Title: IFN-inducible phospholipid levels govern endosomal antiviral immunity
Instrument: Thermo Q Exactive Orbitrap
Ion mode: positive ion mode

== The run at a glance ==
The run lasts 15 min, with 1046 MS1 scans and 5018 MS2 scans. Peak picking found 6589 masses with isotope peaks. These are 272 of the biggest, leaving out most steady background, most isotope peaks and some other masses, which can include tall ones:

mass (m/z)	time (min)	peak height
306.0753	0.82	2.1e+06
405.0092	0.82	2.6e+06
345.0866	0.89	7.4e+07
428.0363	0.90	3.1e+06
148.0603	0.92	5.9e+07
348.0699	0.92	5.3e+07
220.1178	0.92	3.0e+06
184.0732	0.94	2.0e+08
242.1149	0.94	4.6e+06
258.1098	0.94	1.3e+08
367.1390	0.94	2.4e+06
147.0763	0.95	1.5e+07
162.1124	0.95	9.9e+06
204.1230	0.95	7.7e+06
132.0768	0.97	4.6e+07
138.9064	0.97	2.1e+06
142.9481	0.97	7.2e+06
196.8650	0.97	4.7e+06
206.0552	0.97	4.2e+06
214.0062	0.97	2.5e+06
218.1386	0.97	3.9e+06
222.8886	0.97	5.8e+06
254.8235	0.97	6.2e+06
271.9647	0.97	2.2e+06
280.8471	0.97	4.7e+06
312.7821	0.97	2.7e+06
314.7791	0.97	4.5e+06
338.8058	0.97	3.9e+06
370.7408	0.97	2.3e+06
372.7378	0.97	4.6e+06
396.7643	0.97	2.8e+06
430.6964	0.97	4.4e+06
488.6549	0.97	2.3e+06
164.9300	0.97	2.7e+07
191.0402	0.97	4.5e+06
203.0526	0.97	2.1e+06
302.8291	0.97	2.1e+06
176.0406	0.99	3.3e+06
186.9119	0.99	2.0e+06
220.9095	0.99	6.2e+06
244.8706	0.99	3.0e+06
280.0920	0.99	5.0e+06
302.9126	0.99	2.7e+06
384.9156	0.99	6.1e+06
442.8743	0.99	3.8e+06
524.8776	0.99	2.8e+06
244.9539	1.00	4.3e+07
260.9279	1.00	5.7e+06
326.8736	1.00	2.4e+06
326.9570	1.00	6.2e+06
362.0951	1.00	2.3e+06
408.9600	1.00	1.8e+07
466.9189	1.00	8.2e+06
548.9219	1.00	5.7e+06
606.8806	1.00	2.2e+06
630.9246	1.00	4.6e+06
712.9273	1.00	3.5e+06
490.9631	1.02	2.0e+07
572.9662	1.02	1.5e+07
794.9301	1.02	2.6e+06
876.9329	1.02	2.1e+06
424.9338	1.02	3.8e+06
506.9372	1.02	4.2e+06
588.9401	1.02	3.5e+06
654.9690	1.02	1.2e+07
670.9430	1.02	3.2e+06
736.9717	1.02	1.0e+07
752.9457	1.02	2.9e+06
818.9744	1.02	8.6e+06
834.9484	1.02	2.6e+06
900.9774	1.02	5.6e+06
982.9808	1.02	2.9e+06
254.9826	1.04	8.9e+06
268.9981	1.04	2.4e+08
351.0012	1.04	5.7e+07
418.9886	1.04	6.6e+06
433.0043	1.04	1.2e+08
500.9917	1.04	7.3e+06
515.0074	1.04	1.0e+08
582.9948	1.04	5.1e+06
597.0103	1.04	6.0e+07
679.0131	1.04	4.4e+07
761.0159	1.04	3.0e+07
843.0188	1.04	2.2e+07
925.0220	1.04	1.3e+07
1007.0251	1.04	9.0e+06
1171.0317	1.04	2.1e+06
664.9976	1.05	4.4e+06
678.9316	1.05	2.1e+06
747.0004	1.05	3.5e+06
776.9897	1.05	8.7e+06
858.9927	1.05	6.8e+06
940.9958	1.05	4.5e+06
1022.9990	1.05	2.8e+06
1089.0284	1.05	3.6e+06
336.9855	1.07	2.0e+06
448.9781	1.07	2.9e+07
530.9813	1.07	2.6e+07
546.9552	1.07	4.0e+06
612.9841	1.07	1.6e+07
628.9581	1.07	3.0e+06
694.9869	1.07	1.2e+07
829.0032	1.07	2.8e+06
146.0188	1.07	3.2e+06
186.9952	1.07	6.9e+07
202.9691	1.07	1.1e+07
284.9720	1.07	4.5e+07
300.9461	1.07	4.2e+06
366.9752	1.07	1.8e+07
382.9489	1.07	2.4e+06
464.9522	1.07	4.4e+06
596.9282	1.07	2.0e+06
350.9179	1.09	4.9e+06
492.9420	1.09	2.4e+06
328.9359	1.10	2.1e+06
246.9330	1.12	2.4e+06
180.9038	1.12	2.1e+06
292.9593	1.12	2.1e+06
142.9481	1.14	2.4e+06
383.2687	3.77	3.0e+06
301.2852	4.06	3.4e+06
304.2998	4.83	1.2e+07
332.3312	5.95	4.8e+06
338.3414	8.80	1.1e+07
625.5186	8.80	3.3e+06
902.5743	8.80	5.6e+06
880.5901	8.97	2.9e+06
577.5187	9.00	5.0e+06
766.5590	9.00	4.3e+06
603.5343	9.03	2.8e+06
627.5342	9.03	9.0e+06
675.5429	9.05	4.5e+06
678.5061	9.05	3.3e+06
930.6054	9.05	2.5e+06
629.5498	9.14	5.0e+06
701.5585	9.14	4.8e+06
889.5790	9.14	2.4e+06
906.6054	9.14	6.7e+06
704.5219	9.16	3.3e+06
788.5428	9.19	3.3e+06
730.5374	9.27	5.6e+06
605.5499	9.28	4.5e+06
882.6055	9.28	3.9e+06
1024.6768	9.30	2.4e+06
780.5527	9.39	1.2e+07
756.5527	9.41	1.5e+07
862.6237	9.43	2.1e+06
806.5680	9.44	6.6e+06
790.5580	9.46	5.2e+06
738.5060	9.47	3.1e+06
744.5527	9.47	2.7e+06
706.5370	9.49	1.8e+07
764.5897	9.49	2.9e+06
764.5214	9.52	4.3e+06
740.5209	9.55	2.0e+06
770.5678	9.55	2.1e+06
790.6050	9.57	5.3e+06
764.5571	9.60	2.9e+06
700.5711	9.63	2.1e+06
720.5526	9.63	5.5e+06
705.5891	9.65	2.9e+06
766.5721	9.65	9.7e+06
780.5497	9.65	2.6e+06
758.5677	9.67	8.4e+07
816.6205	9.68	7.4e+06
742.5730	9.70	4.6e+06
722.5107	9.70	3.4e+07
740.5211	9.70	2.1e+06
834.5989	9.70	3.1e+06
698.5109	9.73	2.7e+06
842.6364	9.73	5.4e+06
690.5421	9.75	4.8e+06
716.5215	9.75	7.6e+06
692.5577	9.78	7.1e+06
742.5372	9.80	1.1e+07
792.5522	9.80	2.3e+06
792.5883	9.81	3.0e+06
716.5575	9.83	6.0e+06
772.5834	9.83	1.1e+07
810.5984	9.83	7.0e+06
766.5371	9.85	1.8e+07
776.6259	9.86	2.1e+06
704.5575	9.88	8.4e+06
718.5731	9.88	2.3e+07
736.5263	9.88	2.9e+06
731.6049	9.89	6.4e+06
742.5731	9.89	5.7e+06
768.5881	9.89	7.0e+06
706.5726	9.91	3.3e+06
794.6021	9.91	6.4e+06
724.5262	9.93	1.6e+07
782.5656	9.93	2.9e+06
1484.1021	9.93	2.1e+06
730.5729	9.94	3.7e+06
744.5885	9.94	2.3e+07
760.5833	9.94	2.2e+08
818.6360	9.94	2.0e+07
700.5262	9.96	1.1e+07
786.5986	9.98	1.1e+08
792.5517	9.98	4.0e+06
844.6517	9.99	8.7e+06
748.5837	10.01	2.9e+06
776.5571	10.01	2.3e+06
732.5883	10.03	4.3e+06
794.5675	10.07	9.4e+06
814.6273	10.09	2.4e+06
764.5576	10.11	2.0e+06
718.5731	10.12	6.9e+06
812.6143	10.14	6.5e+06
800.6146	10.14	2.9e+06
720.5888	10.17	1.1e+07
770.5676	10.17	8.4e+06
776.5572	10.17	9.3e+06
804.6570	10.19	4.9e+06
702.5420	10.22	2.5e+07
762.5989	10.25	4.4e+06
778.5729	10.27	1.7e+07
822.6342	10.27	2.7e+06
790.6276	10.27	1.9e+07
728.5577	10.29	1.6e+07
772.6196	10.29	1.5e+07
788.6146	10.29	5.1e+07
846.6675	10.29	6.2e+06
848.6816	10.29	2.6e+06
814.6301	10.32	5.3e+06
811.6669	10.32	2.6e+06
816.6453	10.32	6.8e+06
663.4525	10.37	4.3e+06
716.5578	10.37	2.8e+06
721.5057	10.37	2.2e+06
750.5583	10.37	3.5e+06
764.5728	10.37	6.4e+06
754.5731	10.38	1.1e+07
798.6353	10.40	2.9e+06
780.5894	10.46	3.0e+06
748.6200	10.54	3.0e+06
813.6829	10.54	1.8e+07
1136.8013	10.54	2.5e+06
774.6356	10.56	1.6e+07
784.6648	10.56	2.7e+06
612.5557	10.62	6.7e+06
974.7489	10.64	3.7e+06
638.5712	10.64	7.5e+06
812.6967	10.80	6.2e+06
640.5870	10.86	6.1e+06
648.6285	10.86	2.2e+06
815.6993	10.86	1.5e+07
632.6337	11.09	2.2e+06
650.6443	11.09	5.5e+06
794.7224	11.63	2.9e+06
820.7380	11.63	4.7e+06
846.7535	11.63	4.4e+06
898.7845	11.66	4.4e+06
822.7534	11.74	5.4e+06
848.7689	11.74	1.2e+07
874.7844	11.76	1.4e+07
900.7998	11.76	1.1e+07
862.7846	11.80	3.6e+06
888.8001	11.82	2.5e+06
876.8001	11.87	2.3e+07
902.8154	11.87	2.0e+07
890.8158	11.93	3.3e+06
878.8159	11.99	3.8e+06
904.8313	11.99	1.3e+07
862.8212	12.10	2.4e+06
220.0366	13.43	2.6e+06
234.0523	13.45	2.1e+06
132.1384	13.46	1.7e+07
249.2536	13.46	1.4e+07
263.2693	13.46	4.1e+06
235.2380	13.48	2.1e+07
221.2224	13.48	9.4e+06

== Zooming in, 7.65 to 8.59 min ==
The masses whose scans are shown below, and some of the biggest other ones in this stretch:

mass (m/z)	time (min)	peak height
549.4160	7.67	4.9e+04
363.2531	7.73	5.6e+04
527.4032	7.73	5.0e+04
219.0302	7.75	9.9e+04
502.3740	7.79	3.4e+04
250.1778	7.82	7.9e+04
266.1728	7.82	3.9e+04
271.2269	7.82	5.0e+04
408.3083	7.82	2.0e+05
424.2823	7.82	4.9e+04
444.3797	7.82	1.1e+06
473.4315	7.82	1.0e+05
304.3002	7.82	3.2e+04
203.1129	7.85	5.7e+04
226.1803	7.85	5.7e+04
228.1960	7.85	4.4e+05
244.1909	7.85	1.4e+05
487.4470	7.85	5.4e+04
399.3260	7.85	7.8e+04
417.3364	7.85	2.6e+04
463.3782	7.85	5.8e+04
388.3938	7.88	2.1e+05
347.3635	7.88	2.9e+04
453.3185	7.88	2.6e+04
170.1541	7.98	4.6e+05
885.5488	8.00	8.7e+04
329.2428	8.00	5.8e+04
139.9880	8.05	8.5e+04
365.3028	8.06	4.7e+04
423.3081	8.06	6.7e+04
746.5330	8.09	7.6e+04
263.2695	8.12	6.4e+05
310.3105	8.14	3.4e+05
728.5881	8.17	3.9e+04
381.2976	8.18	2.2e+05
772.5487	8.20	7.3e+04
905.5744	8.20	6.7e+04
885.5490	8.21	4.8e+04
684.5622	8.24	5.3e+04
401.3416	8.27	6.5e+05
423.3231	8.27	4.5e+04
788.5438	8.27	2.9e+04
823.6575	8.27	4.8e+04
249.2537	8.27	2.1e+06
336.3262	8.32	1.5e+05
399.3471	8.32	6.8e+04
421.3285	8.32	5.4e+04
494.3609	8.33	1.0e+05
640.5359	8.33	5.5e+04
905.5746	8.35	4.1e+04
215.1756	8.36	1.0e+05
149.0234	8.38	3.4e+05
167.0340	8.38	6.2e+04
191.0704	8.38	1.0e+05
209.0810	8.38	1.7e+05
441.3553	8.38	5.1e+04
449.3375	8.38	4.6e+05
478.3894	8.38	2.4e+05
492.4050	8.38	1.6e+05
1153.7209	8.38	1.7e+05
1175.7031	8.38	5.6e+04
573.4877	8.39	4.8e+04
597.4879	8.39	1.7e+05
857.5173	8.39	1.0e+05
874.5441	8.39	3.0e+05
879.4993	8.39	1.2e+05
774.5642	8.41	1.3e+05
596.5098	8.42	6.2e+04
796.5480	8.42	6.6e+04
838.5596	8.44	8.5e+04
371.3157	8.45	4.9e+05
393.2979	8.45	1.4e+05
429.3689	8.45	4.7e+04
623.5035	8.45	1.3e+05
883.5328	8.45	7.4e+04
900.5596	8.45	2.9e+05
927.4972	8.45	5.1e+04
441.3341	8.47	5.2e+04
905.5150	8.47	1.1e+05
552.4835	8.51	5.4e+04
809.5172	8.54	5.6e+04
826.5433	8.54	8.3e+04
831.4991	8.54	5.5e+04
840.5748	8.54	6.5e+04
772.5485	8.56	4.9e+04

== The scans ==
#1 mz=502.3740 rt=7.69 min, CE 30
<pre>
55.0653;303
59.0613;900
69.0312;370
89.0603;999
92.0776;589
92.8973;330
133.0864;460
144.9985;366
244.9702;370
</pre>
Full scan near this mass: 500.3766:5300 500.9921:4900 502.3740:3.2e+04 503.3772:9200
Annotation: Tentative composition C27H52NO7+. Some main peaks are unassigned, so the spectrum may be mixed.

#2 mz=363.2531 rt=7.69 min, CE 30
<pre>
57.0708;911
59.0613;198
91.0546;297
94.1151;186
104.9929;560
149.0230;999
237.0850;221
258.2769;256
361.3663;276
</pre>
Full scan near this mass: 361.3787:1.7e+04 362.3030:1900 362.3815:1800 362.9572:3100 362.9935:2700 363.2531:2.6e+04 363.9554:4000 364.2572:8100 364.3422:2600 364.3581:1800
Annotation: Low-mass fragments fit 91.0546 C7H7+, 59.0613 C2H7N2+, 57.0708 C4H9+. Commonly read as 91.0546 (benzyl or tropylium), though other structures fit. No formula scored well. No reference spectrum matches.

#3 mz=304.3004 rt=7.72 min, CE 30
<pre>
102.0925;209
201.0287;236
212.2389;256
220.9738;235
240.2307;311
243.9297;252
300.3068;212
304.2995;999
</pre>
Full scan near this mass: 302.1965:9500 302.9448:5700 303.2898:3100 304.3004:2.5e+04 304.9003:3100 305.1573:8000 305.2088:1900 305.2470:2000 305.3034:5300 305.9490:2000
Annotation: Tentative composition C21H38N+. Some main peaks are unassigned, so the spectrum may be mixed.

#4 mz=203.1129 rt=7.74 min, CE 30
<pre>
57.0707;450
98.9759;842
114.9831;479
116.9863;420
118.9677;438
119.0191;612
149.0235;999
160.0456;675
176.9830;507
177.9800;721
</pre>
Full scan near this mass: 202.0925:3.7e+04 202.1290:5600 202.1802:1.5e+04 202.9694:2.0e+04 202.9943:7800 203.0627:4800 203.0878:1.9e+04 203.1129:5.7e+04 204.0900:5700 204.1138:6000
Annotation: No formula scored well. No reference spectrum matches. The spectrum may be mixed.

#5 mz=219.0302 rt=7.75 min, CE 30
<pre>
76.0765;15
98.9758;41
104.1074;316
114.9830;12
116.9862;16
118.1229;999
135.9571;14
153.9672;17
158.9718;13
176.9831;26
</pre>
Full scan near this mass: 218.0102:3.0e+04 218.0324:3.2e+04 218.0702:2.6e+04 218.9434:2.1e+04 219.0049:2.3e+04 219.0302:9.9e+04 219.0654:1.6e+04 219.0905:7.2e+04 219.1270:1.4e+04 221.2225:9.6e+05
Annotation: No formula scored well. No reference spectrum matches. The spectrum may be mixed.

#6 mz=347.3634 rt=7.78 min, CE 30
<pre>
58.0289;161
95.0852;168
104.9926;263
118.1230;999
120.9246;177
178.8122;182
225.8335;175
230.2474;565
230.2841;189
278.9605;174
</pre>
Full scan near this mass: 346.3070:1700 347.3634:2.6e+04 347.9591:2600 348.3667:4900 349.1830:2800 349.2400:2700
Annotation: Low-mass fragments fit 118.1230 C6H16NO+, 95.0852 C7H11+, 58.0289 C2H4NO+. No formula scored well. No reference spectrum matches.

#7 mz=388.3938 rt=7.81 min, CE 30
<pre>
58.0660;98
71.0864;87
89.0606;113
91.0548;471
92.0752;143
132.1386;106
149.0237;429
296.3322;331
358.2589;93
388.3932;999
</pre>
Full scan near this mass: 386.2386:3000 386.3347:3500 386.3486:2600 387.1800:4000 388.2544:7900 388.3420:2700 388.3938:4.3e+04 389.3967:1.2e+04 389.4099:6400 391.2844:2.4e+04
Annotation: [M]+ of C27H50N; a weak lead is N-Benzyldimethylstearyl ammonium, CCCCCCCCCCCCCCCCCC[N+](C)(C)Cc1ccccc1 or something close to it.

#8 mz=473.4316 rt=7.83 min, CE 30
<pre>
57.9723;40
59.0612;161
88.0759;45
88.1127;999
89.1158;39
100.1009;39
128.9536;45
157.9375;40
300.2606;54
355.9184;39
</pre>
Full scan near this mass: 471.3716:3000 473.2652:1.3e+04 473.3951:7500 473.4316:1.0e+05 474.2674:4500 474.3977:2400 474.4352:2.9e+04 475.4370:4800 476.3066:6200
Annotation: Low-mass fragments fit 88.1127 C5H14N+, 59.0612 C2H7N2+. Ranked ion formulas (unconfirmed): C27H57N2O4+, score 0.49. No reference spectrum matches.

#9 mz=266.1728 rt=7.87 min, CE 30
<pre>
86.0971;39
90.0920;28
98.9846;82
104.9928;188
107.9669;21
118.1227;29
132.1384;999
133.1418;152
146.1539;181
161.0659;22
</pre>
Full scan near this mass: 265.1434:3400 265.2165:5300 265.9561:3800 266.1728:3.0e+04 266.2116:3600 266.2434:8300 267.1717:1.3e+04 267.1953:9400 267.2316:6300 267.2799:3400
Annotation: Ion formula C13H25NNaO3+; adduct and structure open. Another ion of the same compound would help confirm this.
Peaks:
- 132.1384 C7H18NO+
- 146.1539 C8H20NO+

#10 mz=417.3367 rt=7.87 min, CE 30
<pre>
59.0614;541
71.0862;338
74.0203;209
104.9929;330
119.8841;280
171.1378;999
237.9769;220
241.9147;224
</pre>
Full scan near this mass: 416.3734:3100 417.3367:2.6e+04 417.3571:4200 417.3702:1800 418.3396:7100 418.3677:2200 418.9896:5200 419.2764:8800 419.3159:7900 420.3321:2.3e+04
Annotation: Tentative composition C27H45O3+. Some main peaks are unassigned, so the spectrum may be mixed.

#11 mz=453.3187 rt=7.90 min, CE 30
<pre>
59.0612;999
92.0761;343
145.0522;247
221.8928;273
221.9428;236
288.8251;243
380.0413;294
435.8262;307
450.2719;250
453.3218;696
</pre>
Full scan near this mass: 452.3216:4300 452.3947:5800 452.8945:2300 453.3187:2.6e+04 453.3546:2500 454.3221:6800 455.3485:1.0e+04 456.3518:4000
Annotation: Low-mass fragments fit 59.0612 C2H7N2+. No formula scored well. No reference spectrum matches.

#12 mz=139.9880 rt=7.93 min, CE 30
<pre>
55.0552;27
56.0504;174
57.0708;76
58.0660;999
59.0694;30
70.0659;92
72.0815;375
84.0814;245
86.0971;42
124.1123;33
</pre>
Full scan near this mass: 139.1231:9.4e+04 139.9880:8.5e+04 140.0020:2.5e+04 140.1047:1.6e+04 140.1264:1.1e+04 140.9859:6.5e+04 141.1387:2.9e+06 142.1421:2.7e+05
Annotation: No formula scored well. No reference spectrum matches.

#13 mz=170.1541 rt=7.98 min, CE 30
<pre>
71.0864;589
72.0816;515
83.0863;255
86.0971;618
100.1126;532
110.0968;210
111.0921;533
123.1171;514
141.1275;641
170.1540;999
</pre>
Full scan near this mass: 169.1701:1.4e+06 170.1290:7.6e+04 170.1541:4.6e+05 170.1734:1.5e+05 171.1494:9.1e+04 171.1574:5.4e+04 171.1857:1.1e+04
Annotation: Ion formula C10H20NO+; adduct and structure open.
Peaks:
- 71.0864 C5H11+
- 72.0816 C4H10N+
- 83.0863 C6H11+
- 86.0971 C5H12N+
- 100.1126 C6H14N+
- 110.0968 C7H12N+
- 123.1171 C9H15+
- 141.1275 C9H17O+
- 170.1540 precursor

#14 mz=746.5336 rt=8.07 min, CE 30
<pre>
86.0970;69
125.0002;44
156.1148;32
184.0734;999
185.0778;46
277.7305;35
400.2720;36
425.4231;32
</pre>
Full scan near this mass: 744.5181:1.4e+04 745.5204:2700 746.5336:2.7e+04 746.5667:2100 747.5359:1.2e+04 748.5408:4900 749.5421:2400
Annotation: C40H77NO9P+; most likely C40H76NO9P as [M+H]+. No structure assigned. Class: Glycerophospholipids.
Peaks:
- 86.0970 C5H12N+
- 125.0002 C2H6O4P+
- 184.0734 C5H15NO4P+

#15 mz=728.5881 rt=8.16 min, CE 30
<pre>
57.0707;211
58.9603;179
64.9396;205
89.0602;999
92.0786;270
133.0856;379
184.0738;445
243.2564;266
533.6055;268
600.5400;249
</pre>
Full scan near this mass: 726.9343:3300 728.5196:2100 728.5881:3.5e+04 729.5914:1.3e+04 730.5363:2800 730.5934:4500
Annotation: Low-mass fragments fit 89.0602 C4H9O2+, 57.0707 C4H9+. Commonly read as 89.0602 (polyethylene glycol unit), though other structures fit. No formula scored well. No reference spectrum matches.

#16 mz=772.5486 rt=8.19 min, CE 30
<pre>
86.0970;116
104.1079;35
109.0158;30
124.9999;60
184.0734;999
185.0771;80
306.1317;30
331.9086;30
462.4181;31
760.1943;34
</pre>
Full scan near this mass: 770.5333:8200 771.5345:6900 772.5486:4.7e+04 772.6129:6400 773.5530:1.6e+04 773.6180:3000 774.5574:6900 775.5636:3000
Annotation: Probably PC 34:3;O, C42H78NO9P, as [M+H]+.
Peaks:
- 86.0970 C5H12N+
- 124.9999 C2H6O4P+
- 184.0734 C5H15NO4P+

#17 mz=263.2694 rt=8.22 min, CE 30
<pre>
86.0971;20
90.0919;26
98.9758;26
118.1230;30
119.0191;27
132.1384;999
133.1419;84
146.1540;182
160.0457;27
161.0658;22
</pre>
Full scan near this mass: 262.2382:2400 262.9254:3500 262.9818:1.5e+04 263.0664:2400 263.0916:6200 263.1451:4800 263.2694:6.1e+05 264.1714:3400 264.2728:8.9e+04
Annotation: Ion formula C14H35N2O2+; adduct and structure open. Class: Organonitrogen compounds. Another ion of the same compound would help confirm this.
Peaks:
- 132.1384 C7H18NO+
- 146.1540 C8H20NO+

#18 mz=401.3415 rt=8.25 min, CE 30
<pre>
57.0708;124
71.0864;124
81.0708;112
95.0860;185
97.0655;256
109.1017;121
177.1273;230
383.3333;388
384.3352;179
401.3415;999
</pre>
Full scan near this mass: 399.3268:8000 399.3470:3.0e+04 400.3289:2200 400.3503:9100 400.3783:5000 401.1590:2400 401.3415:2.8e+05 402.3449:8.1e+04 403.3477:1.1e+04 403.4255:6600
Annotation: Ion formula C27H45O2+; adduct and structure open. Class: Steroids and steroid derivatives.
Peaks:
- 57.0708 C4H9+
- 71.0864 C5H11+
- 81.0708 C6H9+
- 95.0860 C7H11+
- 97.0655 C6H9O+
- 109.1017 C8H13+
- 177.1273 C12H17O+
- 383.3333 C27H43O+
- 401.3415 precursor

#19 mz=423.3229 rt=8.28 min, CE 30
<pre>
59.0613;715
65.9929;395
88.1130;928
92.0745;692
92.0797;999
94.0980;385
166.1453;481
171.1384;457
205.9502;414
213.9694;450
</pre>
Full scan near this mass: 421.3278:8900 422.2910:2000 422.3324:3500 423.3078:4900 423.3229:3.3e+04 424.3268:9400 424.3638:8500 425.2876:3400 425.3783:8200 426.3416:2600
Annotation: Ion formula C27H44NaO2+; adduct and structure open. Another ion of the same compound would help confirm this. Some main peaks are unassigned, so the spectrum may be mixed.

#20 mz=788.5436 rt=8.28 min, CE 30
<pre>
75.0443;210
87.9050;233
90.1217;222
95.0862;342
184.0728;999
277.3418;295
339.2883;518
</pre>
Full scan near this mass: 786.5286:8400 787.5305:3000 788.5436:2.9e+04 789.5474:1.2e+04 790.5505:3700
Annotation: Ion formula C42H79NO10P+; adduct and structure open. Class: Glycerophospholipids.
Peaks:
- 75.0443 C3H7O2+
- 95.0862 C7H11+

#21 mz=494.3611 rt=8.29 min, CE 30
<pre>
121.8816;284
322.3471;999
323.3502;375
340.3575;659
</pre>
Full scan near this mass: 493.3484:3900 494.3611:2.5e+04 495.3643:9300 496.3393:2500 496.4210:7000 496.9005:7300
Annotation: Probably LPE O-20:1, C25H52NO6P, as [M+H]+.
Peaks:
- 322.3471 C22H44N+
- 340.3575 C22H46NO+

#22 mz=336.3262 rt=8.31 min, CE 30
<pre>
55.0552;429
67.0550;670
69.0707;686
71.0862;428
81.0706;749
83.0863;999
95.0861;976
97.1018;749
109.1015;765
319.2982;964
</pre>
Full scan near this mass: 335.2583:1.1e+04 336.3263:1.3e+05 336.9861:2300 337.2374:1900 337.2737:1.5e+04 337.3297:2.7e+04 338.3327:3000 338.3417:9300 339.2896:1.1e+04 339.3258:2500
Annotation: Ion formula C22H42NO+; adduct and structure open.
Peaks:
- 55.0552 C4H7+
- 67.0550 C5H7+
- 69.0707 C5H9+
- 71.0862 C5H11+
- 81.0706 C6H9+
- 83.0863 C6H11+
- 95.0861 C7H11+
- 97.1018 C7H13+
- 109.1015 C8H13+

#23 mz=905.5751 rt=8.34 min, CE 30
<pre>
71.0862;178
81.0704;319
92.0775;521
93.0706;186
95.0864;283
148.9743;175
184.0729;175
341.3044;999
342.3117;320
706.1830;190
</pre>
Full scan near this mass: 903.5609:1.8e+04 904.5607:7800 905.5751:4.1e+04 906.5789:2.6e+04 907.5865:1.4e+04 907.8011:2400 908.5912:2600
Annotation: Low-mass fragments fit 95.0864 C7H11+, 93.0706 C7H9+, 81.0704 C6H9+, 71.0862 C5H11+. No formula scored well. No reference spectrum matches.

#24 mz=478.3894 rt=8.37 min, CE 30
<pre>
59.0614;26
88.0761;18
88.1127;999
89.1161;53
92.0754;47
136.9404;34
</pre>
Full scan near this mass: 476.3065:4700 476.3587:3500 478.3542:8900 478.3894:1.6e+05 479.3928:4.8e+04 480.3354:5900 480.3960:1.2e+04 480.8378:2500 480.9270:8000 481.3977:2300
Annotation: Ion formula C29H52NO4+; adduct and structure open.
Peaks:
- 88.1127 C5H14N+

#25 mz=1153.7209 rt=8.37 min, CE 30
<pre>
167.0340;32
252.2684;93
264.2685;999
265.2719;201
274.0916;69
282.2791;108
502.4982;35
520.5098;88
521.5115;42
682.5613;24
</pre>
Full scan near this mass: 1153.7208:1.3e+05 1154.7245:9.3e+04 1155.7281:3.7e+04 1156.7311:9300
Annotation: [M+H]+ of C57H104N2O21; a weak lead is GM3 d18:1/16:0, CCCCCCCCCCCCCC=CC(O)C(COC1OC(CO)C(OC2OC(CO)C(O)C(OC3(C(=O)O)CC(O)C(NC(C)=O)C(C(O)C(O)CO)O3)C2O)C(O)C1O)NC(=O)CCCCCCCCCCCCCCC or something close to it. Class: Sphingolipids.
Peaks:
- 252.2684 C17H34N+
- 264.2685 C18H34N+
- 282.2791 C18H36NO+

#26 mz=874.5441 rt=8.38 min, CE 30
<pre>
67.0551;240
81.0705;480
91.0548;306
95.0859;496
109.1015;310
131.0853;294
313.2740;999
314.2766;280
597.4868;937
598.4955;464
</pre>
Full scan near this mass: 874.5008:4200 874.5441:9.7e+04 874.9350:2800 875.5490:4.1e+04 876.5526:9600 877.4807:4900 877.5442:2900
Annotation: Ion formula C45H81NO13P+; adduct and structure open. A better scan would help confirm this.
Peaks:
- 67.0551 C5H7+
- 81.0705 C6H9+
- 91.0548 C7H7+
- 95.0859 C7H11+
- 109.1015 C8H13+
- 131.0853 C10H11+
- 313.2740 C19H37O3+
- 597.4868 C32H70O7P+
- 598.4955 C35H69NO4P+

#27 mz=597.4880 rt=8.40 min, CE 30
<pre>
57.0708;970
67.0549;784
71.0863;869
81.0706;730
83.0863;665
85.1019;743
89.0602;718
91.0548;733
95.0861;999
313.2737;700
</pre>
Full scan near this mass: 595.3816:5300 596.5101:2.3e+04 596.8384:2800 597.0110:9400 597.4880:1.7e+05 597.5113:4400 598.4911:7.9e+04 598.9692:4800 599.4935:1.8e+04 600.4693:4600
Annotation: Elutes with scan 26, which has this ion among its fragments, so it may be a piece broken off in the ion source. Going by this scan only: Ion formula C39H65O4+; adduct and structure open.
Peaks:
- 57.0708 C4H9+
- 67.0549 C5H7+
- 71.0863 C5H11+
- 81.0706 C6H9+
- 83.0863 C6H11+
- 85.1019 C6H13+
- 91.0548 C7H7+
- 95.0861 C7H11+
- 313.2737 C19H37O3+

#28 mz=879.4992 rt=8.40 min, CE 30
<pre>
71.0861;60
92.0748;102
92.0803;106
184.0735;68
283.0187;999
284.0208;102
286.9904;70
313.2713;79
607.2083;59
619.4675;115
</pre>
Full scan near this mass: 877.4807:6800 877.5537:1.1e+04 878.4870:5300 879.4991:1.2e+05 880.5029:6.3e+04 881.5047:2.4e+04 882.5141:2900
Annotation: Appears at about the same time as scan 26, and the two masses fit one molecule, C45H77O13P, as [M+NH4]+ there and [M+Na]+ here. That would make the ion C45H77NaO13P+.

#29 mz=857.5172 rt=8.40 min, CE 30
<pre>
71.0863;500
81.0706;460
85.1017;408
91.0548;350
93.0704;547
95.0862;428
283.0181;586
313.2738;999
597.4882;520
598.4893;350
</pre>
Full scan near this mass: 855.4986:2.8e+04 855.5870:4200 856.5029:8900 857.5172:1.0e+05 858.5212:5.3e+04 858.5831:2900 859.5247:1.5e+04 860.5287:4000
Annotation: Comes out with scan 26, and the two masses fit one molecule, C45H77O13P, as [M+NH4]+ there and [M+H]+ here. Probably PI 36:5, C45H77O13P, as [M+H]+.
Peaks:
- 71.0863 C5H11+
- 81.0706 C6H9+
- 85.1017 C6H13+
- 91.0548 C7H7+
- 93.0704 C7H9+
- 95.0862 C7H11+
- 313.2738 C19H37O3+

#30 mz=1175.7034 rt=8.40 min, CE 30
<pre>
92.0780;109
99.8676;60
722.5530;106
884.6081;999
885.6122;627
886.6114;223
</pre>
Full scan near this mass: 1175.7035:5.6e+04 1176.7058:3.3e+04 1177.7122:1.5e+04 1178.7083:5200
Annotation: Elutes with scan 25, and together they fit one molecule, C57H104N2O21, as [M+H]+ there and [M+Na]+ here. Without that clue: [M+Na]+ of C57H104N2O21; a weak lead is CCCCCCCCCCC=CC(O)C(COC1OC(CO)C(OC2OC(CO)C(O)C(OC3(C(=O)O)CC(O)C(NC(C)=O)C(C(O)C(O)CO)O3)C2O)C(O)C1O)NC(=O)CCCCCCCCCCCCCCCCCC or something close to it. Class: Sphingolipids.
Peaks:
- 884.6081 C46H87NNaO13+

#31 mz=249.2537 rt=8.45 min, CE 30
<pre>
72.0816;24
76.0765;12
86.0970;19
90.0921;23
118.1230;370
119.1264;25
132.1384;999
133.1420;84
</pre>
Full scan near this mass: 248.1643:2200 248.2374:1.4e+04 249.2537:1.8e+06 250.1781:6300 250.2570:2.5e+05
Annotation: Low-mass fragments fit 132.1384 C7H18NO+, 118.1230 C6H16NO+. No formula scored well. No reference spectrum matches.

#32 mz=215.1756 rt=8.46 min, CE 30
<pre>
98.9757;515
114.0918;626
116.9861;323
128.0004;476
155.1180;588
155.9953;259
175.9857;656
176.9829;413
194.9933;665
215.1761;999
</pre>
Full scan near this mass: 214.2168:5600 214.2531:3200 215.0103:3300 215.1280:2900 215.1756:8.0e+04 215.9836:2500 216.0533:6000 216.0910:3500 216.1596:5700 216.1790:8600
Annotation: Tentative composition C11H23N2O2+. The call may need more than this one scan. Some main peaks are unassigned, so the spectrum may be mixed.

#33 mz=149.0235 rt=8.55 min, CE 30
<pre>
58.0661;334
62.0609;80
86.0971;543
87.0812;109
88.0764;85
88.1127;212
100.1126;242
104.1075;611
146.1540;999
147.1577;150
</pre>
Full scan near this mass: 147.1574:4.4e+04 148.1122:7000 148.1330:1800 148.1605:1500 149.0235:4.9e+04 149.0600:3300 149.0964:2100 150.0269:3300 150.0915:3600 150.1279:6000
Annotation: No formula scored well. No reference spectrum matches.

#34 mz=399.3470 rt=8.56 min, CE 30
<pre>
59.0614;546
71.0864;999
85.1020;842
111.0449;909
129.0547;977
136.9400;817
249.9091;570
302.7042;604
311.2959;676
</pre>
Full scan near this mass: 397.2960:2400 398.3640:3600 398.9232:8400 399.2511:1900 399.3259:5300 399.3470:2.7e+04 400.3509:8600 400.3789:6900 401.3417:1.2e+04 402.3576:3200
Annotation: C24H47O4+; most likely C24H46O4 as [M+H]+. No structure assigned. Class: Fatty Acyls.
Peaks:
- 71.0864 C5H11+
- 85.1020 C6H13+
- 111.0449 C6H7O2+
- 129.0547 C6H9O3+
- 311.2959 C20H39O2+

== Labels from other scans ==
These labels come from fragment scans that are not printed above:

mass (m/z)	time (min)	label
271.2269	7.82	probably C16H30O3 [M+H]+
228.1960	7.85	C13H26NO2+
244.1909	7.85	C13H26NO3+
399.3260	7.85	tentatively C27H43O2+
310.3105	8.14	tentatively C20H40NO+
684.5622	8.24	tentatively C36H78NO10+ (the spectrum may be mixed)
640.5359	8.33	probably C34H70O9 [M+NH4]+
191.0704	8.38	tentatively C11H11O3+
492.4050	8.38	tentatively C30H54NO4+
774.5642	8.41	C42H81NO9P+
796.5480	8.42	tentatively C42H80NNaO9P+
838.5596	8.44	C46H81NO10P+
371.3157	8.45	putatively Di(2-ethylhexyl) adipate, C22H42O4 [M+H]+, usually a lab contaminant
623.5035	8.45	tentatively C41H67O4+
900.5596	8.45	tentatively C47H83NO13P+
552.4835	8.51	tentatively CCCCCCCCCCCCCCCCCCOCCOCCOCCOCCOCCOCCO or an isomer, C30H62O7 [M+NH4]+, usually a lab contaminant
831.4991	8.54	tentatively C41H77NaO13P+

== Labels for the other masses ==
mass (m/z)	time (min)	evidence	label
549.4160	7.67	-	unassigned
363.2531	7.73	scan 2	unassigned
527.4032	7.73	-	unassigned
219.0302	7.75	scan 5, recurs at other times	unassigned (perhaps background, or a peak's tail)
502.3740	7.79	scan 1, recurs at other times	tentatively C27H52NO7+ (the spectrum may be mixed) (perhaps background, or a peak's tail)
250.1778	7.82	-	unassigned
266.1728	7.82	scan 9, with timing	probably [M+Na]+ of the molecule that gives 244.1909 (C13H25NO3)
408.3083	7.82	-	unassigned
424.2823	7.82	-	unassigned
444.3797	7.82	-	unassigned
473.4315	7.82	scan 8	unassigned
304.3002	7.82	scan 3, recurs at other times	tentatively C21H38N+ (the spectrum may be mixed) (perhaps background, or a peak's tail)
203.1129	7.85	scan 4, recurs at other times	unassigned (perhaps background, or a peak's tail)
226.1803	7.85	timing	probably [M+H-H2O]+ of the molecule that gives 244.1909 (C13H25NO3)
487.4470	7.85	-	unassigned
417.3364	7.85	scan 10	tentatively C27H45O3+ (the spectrum may be mixed)
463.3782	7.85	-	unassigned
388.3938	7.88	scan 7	tentatively N-Benzyldimethylstearyl ammonium or an isomer, C27H50N [M]+, usually a lab contaminant
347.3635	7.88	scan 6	unassigned
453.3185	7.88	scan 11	unassigned
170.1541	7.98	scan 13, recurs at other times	C10H20NO+ (perhaps background, or a peak's tail)
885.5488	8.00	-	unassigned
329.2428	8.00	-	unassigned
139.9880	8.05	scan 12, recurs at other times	unassigned (perhaps background, or a peak's tail)
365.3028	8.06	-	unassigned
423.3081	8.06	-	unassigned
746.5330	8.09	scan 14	probably C40H76NO9P [M+H]+
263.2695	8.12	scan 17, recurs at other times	probably C14H35N2O2+ (perhaps background, or a peak's tail)
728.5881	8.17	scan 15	unassigned
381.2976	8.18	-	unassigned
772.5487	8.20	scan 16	likely PC 34:3;O, C42H78NO9P [M+H]+
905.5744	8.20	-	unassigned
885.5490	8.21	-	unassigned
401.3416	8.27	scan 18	C27H45O2+
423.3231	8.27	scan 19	probably C27H44NaO2+ (the spectrum may be mixed)
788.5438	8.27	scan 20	C42H79NO10P+
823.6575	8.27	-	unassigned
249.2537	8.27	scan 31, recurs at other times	unassigned (perhaps background, or a peak's tail)
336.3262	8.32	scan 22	C22H42NO+
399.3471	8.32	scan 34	probably C24H46O4 [M+H]+
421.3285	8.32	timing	probably [M+Na]+ of the molecule that gives 399.3471 (C24H46O4)
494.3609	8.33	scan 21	likely LPE O-20:1, C25H52NO6P [M+H]+
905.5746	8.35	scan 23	unassigned
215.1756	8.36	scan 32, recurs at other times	tentatively C11H23N2O2+ (the spectrum may be mixed) (perhaps background, or a peak's tail)
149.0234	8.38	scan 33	unassigned
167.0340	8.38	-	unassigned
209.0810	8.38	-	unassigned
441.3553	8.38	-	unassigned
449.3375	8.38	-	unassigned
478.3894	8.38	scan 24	C29H52NO4+
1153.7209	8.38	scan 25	tentatively GM3 d18:1/16:0 or an isomer, C57H104N2O21 [M+H]+
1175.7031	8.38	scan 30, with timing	tentatively CCCCCCCCCCC=CC(O)C(COC1OC(CO)C(OC2OC(CO)C(O)C(OC3(C(=O)O)CC(O)C(NC(C)=O)C(C(O)C(O)CO)O3)C2O)C(O)C1O)NC(=O)CCCCCCCCCCCCCCCCCC or an isomer, C57H104N2O21 [M+Na]+, though it may just be [M+Na]+ of the molecule that gives 1153.7209 (tentatively GM3 d18:1/16:0 or an isomer)
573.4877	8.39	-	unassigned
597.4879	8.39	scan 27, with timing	C39H65O4+, probably an in-source fragment of the molecule that gives 857.5173 (likely PI 36:5)
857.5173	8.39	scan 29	likely PI 36:5, C45H77O13P [M+H]+
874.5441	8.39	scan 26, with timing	probably [M+NH4]+ of the molecule that gives 857.5173 (likely PI 36:5)
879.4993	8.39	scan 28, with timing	probably [M+Na]+ of the molecule that gives 857.5173 (likely PI 36:5)
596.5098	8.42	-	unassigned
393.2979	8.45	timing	probably [M+Na]+ of the molecule that gives 371.3157 (putatively Di(2-ethylhexyl) adipate), usually a lab contaminant
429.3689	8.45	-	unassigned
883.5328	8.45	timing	probably [M+H]+ of the molecule that gives 900.5596 (tentatively C47H79O13P)
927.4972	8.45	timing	probably [M+2Na-H]+ of the molecule that gives 900.5596 (tentatively C47H79O13P)
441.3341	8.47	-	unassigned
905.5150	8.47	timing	probably [M+Na]+ of the molecule that gives 900.5596 (tentatively C47H79O13P)
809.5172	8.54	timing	probably [M+H]+ of the molecule that gives 831.4991 (tentatively C41H77O13P)
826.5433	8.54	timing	probably [M+NH4]+ of the molecule that gives 831.4991 (tentatively C41H77O13P)
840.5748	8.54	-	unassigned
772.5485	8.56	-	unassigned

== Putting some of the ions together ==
- At 7.85 min, 3 masses probably come from one molecule, C13H25NO3: 244.1909 [M+H]+, 266.1728 [M+Na]+ and 226.1803 [M+H-H2O]+.
- At 8.32 min, 2 masses probably come from one molecule, C24H46O4: 399.3471 [M+H]+ and 421.3285 [M+Na]+.
- At 8.39 min, 4 masses probably come from one molecule, likely PI 36:5 (C45H77O13P): 857.5173 [M+H]+, 879.4993 [M+Na]+, 874.5441 [M+NH4]+ and 597.4879 fragment.
- At 8.45 min, 2 masses probably come from one molecule, putatively Di(2-ethylhexyl) adipate (C22H42O4), usually a lab contaminant: 371.3157 [M+H]+ and 393.2979 [M+Na]+.
- At 8.45 min, 4 masses probably come from one molecule, C47H79O13P: 900.5596 [M+NH4]+, 883.5328 [M+H]+, 905.5150 [M+Na]+ and 927.4972 [M+2Na-H]+.
- At 8.54 min, 3 masses probably come from one molecule, C41H77O13P: 831.4991 [M+Na]+, 809.5172 [M+H]+ and 826.5433 [M+NH4]+.